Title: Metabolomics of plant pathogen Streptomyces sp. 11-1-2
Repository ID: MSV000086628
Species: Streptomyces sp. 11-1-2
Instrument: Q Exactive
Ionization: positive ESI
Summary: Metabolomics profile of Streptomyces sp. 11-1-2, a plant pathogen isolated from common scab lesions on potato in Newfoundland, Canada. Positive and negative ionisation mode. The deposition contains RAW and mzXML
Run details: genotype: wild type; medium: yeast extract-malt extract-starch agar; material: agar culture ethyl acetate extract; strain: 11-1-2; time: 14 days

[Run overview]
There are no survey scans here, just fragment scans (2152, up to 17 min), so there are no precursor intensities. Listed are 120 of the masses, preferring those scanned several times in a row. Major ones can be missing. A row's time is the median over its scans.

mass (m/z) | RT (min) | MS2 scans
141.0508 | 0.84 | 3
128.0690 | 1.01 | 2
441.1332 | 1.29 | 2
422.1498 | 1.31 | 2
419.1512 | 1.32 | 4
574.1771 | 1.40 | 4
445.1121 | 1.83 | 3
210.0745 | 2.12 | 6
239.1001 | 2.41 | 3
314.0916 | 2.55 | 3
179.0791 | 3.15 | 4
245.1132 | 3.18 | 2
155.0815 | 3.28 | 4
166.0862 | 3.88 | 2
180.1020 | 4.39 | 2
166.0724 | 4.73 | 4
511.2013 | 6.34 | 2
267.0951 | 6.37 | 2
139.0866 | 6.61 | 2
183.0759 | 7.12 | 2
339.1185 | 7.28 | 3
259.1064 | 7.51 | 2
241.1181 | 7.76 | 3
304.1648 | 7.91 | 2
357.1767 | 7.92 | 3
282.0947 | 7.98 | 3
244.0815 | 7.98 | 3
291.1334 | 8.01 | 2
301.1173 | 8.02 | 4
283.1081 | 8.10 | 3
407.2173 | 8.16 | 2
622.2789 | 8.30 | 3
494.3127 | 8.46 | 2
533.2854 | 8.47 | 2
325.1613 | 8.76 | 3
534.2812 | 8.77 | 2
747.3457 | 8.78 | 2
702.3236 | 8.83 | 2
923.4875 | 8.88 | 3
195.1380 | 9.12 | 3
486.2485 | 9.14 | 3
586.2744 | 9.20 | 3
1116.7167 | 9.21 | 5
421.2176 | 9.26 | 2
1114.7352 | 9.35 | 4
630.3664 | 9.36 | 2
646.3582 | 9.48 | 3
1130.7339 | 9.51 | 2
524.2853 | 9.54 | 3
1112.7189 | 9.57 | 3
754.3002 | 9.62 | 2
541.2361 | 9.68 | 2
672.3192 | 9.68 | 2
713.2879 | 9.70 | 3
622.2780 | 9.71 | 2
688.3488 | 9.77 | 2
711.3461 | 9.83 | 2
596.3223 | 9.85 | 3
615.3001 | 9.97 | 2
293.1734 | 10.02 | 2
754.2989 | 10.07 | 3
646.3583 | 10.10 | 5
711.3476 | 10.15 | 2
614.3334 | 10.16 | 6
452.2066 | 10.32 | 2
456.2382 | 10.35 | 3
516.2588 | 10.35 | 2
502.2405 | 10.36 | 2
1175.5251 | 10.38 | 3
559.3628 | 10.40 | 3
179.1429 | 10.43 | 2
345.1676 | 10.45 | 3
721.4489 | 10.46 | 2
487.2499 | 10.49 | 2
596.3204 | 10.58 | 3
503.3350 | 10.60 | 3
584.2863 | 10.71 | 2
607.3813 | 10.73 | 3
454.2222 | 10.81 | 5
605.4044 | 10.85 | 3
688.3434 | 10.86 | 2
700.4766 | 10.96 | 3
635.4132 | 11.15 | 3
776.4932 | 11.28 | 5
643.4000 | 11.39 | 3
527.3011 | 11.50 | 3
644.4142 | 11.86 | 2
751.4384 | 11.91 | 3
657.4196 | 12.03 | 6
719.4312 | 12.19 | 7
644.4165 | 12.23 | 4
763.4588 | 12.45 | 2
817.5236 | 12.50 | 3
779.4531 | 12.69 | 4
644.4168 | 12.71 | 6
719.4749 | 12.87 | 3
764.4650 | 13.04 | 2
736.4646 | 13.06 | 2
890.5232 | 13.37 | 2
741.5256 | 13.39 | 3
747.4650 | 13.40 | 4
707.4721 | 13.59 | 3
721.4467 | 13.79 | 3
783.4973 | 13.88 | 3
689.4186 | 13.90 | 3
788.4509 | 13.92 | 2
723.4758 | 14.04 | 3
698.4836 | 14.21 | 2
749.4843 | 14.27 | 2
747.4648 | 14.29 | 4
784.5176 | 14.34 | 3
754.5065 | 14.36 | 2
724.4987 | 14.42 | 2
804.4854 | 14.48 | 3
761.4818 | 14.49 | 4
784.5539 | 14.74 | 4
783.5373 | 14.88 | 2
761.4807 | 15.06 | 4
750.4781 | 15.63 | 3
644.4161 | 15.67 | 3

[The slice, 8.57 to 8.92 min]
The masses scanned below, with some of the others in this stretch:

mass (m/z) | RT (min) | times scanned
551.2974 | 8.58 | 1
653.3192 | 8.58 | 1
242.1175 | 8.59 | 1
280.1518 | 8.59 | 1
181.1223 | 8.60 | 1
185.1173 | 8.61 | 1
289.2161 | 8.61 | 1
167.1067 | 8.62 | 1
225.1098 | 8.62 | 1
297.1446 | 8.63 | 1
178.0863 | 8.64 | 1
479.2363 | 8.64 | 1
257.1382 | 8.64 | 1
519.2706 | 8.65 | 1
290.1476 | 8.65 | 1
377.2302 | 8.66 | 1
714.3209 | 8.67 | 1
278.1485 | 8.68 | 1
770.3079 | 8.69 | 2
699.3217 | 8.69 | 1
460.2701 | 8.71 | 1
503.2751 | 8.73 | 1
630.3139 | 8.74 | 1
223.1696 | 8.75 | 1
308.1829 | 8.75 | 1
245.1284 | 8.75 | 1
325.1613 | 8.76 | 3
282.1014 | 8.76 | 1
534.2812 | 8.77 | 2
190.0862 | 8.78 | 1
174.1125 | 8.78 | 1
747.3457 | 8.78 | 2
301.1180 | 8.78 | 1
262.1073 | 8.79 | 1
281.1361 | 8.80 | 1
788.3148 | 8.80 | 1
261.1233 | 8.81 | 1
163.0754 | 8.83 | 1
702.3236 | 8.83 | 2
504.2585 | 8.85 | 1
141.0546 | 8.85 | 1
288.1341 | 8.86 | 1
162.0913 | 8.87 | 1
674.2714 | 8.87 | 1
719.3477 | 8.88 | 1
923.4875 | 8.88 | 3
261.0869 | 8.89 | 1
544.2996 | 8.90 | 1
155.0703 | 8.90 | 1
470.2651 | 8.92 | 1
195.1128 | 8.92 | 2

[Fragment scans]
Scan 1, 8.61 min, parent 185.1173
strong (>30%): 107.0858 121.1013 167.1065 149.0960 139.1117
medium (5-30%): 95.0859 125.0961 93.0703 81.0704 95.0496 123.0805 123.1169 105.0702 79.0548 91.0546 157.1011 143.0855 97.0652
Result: Composition C10H17O3+; not identified further. Confidence 1.00.
Peak assignments: 79.0548 = C6H7+ | 81.0704 = C6H9+ | 91.0546 = C7H7+ | 93.0703 = C7H9+ (C3H8O3 lost) | 95.0496 = C6H7O+ (C4H10O2 lost) | 95.0859 = C7H11+ (C3H6O3 lost) | 97.0652 = C6H9O+ (C4H8O2 lost) | 105.0702 = C8H9+ | 107.0858 = C8H11+ (C2H6O3 lost) | 121.1013 = C9H13+ (CH2O2 + H2O lost) | 123.0805 = C8H11O+ (C2H6O2 lost) | 123.1169 = C9H15+ (CH2O3 lost) | 125.0961 = C8H13O+ (C2H4O2 lost) | 139.1117 = C9H15O+ (CH2O2 lost) | 149.0960 = C10H13O+ (2 H2O lost) | 167.1065 = C10H15O2+ (H2O lost)

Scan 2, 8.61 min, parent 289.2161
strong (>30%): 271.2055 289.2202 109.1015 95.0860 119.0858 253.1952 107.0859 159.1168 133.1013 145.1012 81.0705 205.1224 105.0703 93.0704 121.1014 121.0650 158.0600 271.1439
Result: Losses from the precursor: H2O to 271.2055, 2 H2O to 253.1952. Fragments with one fitting formula: 159.1168 C12H15+, 145.1012 C11H13+, 133.1013 C10H13+, 121.1014 C9H13+, 121.0650 C8H9O+, 119.0858 C9H11+, 109.1015 C8H13+, 107.0859 C8H11+, 105.0703 C8H9+, 95.0860 C7H11+, 93.0704 C7H9+, 81.0705 C6H9+. No confident formula. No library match.

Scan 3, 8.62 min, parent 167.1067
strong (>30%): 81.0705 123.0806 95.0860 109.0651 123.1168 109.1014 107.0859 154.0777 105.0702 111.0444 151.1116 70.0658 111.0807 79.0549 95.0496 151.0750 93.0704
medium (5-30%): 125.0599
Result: Losses from the precursor: C3H6 to 125.0599, CO2 to 123.1168, C4H8 to 111.0444, C2H4O2 to 107.0859. Fragments with one fitting formula: 151.1116 C10H15O+, 125.0599 C7H9O2+, 123.1168 C9H15+, 123.0806 C8H11O+, 111.0807 C7H11O+, 111.0444 C6H7O2+, 109.1014 C8H13+, 109.0651 C7H9O+, 107.0859 C8H11+, 105.0702 C8H9+, 95.0860 C7H11+, 95.0496 C6H7O+, 93.0704 C7H9+, 81.0705 C6H9+. No confident formula. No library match.

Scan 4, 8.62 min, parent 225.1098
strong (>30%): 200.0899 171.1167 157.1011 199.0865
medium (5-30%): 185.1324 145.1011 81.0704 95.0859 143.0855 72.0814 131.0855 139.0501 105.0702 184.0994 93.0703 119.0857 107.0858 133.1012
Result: Fragments with one fitting formula: 95.0859 C7H11+, 81.0704 C6H9+. No confident formula. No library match.

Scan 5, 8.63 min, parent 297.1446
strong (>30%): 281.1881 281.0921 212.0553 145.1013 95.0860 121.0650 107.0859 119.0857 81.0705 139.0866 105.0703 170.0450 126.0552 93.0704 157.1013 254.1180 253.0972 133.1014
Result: Best ion formula, uncertain: C14H21N2O5+. This spectrum alone may not be enough to confirm it. Confidence 0.59.
Peak assignments: 81.0705 = C6H9+ | 93.0704 = C7H9+ | 95.0860 = C7H11+ | 105.0703 = C8H9+ | 107.0859 = C8H11+ | 119.0857 = C9H11+ | 121.0650 = C8H9O+ | 126.0552 = C6H8NO2+ | 133.1014 = C10H13+ | 139.0866 = C7H11N2O+ | 145.1013 = C11H13+ | 157.1013 = C12H13+ | 170.0450 = C7H8NO4+ | 212.0553 = C9H10NO5+ (C5H11N lost)

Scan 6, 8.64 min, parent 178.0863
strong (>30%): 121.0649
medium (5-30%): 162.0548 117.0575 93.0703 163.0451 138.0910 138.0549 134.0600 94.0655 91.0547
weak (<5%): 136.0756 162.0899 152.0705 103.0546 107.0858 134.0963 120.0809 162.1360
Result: Tentatively N-Acetyldopamine, CC(=O)NCCc1ccc(O)c(O)c1 or a related isomer (C10H13NO3, [M+H-H2O]+). Confidence 0.51.
Chance of each structure for C10H13NO3 [M+H-H2O]+: N-Acetyldopamine, CC(=O)NCCc1ccc(O)c(O)c1, p=0.31 | 2-hydroxy-N-[2-(4-hydroxyphenyl)ethyl]acetamide, O=C(CO)NCCc1ccc(O)cc1 (in silico), p=0.03 | none of these, p=0.66
Peak assignments: 91.0547 = C7H7+ (C3H5NO2 lost) | 93.0703 = C7H9+ (C3H3NO2 lost) | 94.0655 = C6H8N+ (C4H4O2 lost) | 117.0575 = C8H7N+• | 121.0649 = C8H9O+ (C2H3NO lost) | 134.0600 = C8H8NO+ (C2H4O lost) | 136.0756 = C8H10NO+ (C2H2O lost) | 138.0549 = C7H8NO2+ (C3H4 lost) | 162.0548 = C9H8NO2+ (CH4 lost)

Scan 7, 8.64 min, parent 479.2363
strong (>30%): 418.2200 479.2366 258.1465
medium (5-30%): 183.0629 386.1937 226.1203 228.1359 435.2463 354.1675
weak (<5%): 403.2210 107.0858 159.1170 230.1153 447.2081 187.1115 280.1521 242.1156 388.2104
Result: Best ion formula, uncertain: C22H36N2NaO8+. Confidence 0.58.
Peak assignments: 183.0629 = C7H12NaO4+ | 226.1203 = C13H17NNaO+ | 228.1359 = C13H19NNaO+ | 258.1465 = C14H21NNaO2+ | 386.1937 = C20H29NNaO5+ (C2H7NO3 lost) | 403.2210 = C20H32N2NaO5+ (C2H4O3 lost) | 418.2200 = C21H33NNaO6+ (CH3NO2 lost) | 435.2463 = C21H36N2NaO6+ (CO2 lost) | 479.2366 = C22H36N2NaO8+ precursor

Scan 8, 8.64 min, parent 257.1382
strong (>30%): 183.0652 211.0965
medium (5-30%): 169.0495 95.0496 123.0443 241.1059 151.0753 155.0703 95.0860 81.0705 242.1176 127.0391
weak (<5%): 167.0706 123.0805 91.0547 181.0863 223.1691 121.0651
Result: Likely formula C13H20O5 ([M+H]+, ion C13H21O5+). Confidence 0.91.
Chance of each structure for C13H20O5 [M+H]+: 4-(diethoxymethyl)-2,6-dimethoxyphenol, CCOC(OCC)c1cc(OC)c(O)c(OC)c1, p=0.19 | 4-(diethoxymethyl)-3,5-dimethoxyphenol, CCOC(OCC)c1c(OC)cc(O)cc1OC, p=0.04 | none of these, p=0.77
Peak assignments: 81.0705 = C6H9+ | 91.0547 = C7H7+ | 95.0496 = C6H7O+ | 95.0860 = C7H11+ | 123.0443 = C7H7O2+ | 123.0805 = C8H11O+ | 127.0391 = C6H7O3+ | 151.0753 = C9H11O2+ | 155.0703 = C8H11O3+ | 167.0706 = C9H11O3+ (C4H10O2 lost) | 169.0495 = C8H9O4+ (C5H12O lost) | 181.0863 = C10H13O3+ (C3H8O2 lost) | 183.0652 = C9H11O4+ (C4H10O lost) | 211.0965 = C11H15O4+ (C2H6O lost)

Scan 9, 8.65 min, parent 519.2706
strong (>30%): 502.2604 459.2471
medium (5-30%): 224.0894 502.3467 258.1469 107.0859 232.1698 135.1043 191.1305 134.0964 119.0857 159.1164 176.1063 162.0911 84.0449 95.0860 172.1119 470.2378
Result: Fragments with one fitting formula: 172.1119 C12H14N+, 134.0964 C9H12N+, 119.0857 C9H11+, 107.0859 C8H11+, 95.0860 C7H11+, 84.0449 C4H6NO+. No confident formula. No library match.

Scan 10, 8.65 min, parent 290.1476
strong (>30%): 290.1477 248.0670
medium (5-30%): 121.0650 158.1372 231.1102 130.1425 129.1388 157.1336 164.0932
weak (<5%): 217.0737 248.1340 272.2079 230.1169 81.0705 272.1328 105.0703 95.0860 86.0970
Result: Fragments with one fitting formula: 157.1336 C8H17N2O+, 129.1388 C7H17N2+, 121.0650 C8H9O+, 105.0703 C8H9+, 95.0860 C7H11+, 86.0970 C5H12N+, 81.0705 C6H9+. No confident formula. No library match.

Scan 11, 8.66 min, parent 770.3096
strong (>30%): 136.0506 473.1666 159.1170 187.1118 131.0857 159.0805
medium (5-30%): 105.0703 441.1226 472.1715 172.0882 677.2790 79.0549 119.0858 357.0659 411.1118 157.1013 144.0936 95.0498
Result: Fragments with one fitting formula: 159.1170 C12H15+, 157.1013 C12H13+, 131.0857 C10H11+, 119.0858 C9H11+, 105.0703 C8H9+, 95.0498 C6H7O+. No confident formula. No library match.

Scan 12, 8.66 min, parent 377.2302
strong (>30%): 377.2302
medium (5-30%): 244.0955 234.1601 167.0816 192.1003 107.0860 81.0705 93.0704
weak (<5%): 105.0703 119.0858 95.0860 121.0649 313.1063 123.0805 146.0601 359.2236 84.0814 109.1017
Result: Fragments with one fitting formula: 167.0816 C8H11N2O2+, 123.0805 C8H11O+, 121.0649 C8H9O+, 119.0858 C9H11+, 109.1017 C8H13+, 107.0860 C8H11+, 105.0703 C8H9+, 95.0860 C7H11+, 93.0704 C7H9+, 81.0705 C6H9+. No confident formula. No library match.

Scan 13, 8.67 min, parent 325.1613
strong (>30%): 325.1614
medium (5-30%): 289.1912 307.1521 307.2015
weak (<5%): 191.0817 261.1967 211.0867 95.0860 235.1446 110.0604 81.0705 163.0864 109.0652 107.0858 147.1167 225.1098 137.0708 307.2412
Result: Losses from the precursor: H2O to 307.1521. Fragments with one fitting formula: 147.1167 C11H15+, 110.0604 C6H8NO+, 109.0652 C7H9O+, 107.0858 C8H11+, 95.0860 C7H11+, 81.0705 C6H9+. No confident formula. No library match.

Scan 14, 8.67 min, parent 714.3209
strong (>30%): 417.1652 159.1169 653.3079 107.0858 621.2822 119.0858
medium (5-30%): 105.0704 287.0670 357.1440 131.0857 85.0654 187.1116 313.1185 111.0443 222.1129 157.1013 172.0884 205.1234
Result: Fragments with one fitting formula: 159.1169 C12H15+, 157.1013 C12H13+, 131.0857 C10H11+, 119.0858 C9H11+, 111.0443 C6H7O2+, 107.0858 C8H11+, 105.0704 C8H9+. No confident formula. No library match.

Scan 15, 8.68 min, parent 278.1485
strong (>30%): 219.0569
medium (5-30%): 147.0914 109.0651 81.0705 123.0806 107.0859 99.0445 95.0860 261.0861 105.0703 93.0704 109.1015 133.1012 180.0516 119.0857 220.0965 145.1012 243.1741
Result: Fragments with one fitting formula: 145.1012 C11H13+, 133.1012 C10H13+, 123.0806 C8H11O+, 119.0857 C9H11+, 109.1015 C8H13+, 109.0651 C7H9O+, 107.0859 C8H11+, 105.0703 C8H9+, 99.0445 C5H7O2+, 95.0860 C7H11+, 93.0704 C7H9+, 81.0705 C6H9+. No confident formula. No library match.

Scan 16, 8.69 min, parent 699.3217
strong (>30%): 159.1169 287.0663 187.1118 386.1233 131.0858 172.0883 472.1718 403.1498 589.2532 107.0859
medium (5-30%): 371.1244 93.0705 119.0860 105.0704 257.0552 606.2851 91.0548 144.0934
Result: Best ion formula, uncertain: C34H51O15+. Confidence 0.60.
Peak assignments: 91.0548 = C7H7+ | 93.0705 = C7H9+ | 105.0704 = C8H9+ | 107.0859 = C8H11+ | 119.0860 = C9H11+ | 131.0858 = C10H11+ | 144.0934 = C11H12+• | 159.1169 = C12H15+ | 172.0883 = C12H12O+• | 187.1118 = C13H15O+

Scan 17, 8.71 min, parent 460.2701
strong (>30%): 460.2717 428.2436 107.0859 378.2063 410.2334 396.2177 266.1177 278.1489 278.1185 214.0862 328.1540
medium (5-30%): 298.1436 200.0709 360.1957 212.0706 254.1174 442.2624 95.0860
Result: Losses from the precursor: CH4O to 428.2436. Tentative formulas, best first: C26H38NO6+, score 0.82. Under C26H38NO6+: assigned ions: 428.2436 C25H34NO5+, 410.2334 C25H32NO4+, 396.2177 C24H30NO4+, 378.2063 C24H28NO3+, 360.1957 C24H26NO2+, 328.1540 C19H22NO4+, 298.1436 C18H20NO3+, 254.1174 C16H16NO2+, 214.0862 C13H12NO2+, 212.0706 C13H10NO2+, 200.0709 C12H10NO2+, 107.0859 C8H11+, 95.0860 C7H11+. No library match.

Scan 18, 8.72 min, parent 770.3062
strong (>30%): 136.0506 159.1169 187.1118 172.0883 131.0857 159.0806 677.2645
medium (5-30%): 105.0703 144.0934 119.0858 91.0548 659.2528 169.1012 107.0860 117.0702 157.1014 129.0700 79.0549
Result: Fragments with one fitting formula: 169.1012 C13H13+, 159.1169 C12H15+, 157.1014 C12H13+, 131.0857 C10H11+, 129.0700 C10H9+, 119.0858 C9H11+, 117.0702 C9H9+, 107.0860 C8H11+, 105.0703 C8H9+, 91.0548 C7H7+. Possible markers: 91.0548 (benzyl or tropylium). No confident formula. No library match.

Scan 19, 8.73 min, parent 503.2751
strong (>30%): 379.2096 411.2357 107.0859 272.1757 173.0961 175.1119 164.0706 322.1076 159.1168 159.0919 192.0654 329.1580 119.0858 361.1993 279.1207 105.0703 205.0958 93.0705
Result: Fragments with one fitting formula: 173.0961 C12H13O+, 159.1168 C12H15+, 159.0919 C10H11N2+, 119.0858 C9H11+, 107.0859 C8H11+, 105.0703 C8H9+, 93.0705 C7H9+. Possible markers: 159.0919 (tryptophan immonium). No confident formula. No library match.

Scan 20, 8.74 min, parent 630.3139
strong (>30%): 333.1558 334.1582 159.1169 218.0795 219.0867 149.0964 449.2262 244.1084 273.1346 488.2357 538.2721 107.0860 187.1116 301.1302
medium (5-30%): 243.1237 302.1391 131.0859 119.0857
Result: Fragments with one fitting formula: 159.1169 C12H15+, 149.0964 C10H13O+, 131.0859 C10H11+, 119.0857 C9H11+, 107.0860 C8H11+. No confident formula. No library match.

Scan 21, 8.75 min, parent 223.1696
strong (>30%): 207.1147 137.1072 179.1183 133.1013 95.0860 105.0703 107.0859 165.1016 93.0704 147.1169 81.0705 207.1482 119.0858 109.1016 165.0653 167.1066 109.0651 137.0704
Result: Best ion formula, uncertain: C14H23O2+. Confidence 0.87.
Chance of each structure for C14H22O2 [M+H]+: Rishitin, C=C(C)C1CCC2=C(C1)C(C)C(O)C(O)C2, p=0.13 | 7-(3-oxobutyl)-2-propan-2-ylbicyclo[4.1.0]heptan-3-one, CC(=O)CCC1C2CCC(=O)C(C(C)C)C12, p=0.05 | C=C(C)C1CCC2(C)CCC(=O)CC2(O)C1, p=0.04 | none of these, p=0.78
Peak assignments: 81.0705 = C6H9+ | 93.0704 = C7H9+ | 95.0860 = C7H11+ | 105.0703 = C8H9+ | 107.0859 = C8H11+ | 109.0651 = C7H9O+ | 109.1016 = C8H13+ | 119.0858 = C9H11+ | 133.1013 = C10H13+ (C4H10O2 lost) | 147.1169 = C11H15+ (C3H8O2 lost) | 167.1066 = C10H15O2+ (C4H8 lost)

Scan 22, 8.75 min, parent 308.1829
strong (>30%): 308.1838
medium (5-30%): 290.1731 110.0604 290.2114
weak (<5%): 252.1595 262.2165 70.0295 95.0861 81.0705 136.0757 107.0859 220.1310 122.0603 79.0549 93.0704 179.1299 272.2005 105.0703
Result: Losses from the precursor: H2O to 290.1731. Fragments with one fitting formula: 110.0604 C6H8NO+. No confident formula. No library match.

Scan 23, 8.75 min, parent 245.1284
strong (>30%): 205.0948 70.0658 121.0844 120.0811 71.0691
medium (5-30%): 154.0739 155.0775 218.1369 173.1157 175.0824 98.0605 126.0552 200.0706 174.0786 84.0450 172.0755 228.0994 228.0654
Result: Likely cyclo(L-Phe-D-Pro), O=C1NC(Cc2ccccc2)C(=O)N2CCCC12 or a close isomer (C14H16N2O2, [M+H]+). Some main peaks are unassigned, so the spectrum may be mixed.

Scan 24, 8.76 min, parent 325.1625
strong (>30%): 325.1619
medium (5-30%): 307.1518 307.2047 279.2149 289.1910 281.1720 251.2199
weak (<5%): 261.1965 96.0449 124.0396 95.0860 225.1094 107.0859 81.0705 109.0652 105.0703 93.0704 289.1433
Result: Best ion formula, uncertain: C15H26NaO6+. This spectrum alone may not be enough to confirm it.

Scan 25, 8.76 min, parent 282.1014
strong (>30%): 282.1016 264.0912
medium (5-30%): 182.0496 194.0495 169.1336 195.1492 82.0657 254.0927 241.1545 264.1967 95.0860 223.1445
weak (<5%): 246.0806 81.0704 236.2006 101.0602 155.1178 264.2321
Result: Losses from the precursor: H2O to 264.0912. Fragments with one fitting formula: 155.1178 C8H15N2O+, 101.0602 C5H9O2+, 95.0860 C7H11+, 82.0657 C5H8N+, 81.0704 C6H9+. No confident formula. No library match.

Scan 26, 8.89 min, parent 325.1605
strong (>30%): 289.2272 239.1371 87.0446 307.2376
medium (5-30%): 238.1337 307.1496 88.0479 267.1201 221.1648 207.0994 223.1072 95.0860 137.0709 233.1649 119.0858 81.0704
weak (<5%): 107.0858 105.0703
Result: Losses from the precursor: H2O to 307.1496. Fragments with one fitting formula: 119.0858 C9H11+, 95.0860 C7H11+, 87.0446 C4H7O2+, 81.0704 C6H9+. No confident formula. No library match.

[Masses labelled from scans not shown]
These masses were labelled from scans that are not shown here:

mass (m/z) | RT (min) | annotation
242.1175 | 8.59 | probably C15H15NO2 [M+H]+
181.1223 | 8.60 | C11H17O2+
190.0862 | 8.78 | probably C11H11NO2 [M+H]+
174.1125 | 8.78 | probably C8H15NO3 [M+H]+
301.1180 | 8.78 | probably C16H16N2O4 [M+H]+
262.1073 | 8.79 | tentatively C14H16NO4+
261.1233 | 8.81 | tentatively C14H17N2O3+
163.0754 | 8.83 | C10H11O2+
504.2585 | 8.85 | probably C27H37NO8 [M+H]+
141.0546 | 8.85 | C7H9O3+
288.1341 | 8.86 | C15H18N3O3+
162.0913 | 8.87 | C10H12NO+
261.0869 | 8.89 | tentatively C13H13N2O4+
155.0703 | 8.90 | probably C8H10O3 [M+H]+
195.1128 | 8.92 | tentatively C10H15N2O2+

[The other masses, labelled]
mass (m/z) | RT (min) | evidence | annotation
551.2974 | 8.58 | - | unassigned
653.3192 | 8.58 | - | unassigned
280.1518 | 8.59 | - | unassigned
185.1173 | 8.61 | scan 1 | C10H17O3+
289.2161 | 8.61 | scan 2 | unassigned
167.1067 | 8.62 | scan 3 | unassigned
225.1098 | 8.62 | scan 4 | unassigned
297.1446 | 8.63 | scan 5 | tentatively C14H21N2O5+
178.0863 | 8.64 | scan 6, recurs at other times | tentatively N-Acetyldopamine or an isomer, C10H13NO3 [M+H-H2O]+ (perhaps background, or a peak's tail)
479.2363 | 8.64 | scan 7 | tentatively C22H36N2NaO8+
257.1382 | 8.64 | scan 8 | probably C13H20O5 [M+H]+
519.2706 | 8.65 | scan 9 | unassigned
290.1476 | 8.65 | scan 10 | unassigned
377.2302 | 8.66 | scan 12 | unassigned
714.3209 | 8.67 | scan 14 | unassigned
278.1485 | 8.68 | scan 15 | unassigned
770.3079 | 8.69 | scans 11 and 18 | unassigned
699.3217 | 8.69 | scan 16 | tentatively C34H51O15+
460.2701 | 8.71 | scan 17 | unassigned
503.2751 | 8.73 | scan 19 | unassigned
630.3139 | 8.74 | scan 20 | unassigned
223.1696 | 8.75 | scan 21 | tentatively C14H23O2+
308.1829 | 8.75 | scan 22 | unassigned
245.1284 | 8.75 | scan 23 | likely cyclo(L-Phe-D-Pro) or an isomer, C14H16N2O2 [M+H]+ (the spectrum may be mixed)
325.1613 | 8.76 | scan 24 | tentatively C15H26NaO6+
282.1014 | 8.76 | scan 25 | unassigned
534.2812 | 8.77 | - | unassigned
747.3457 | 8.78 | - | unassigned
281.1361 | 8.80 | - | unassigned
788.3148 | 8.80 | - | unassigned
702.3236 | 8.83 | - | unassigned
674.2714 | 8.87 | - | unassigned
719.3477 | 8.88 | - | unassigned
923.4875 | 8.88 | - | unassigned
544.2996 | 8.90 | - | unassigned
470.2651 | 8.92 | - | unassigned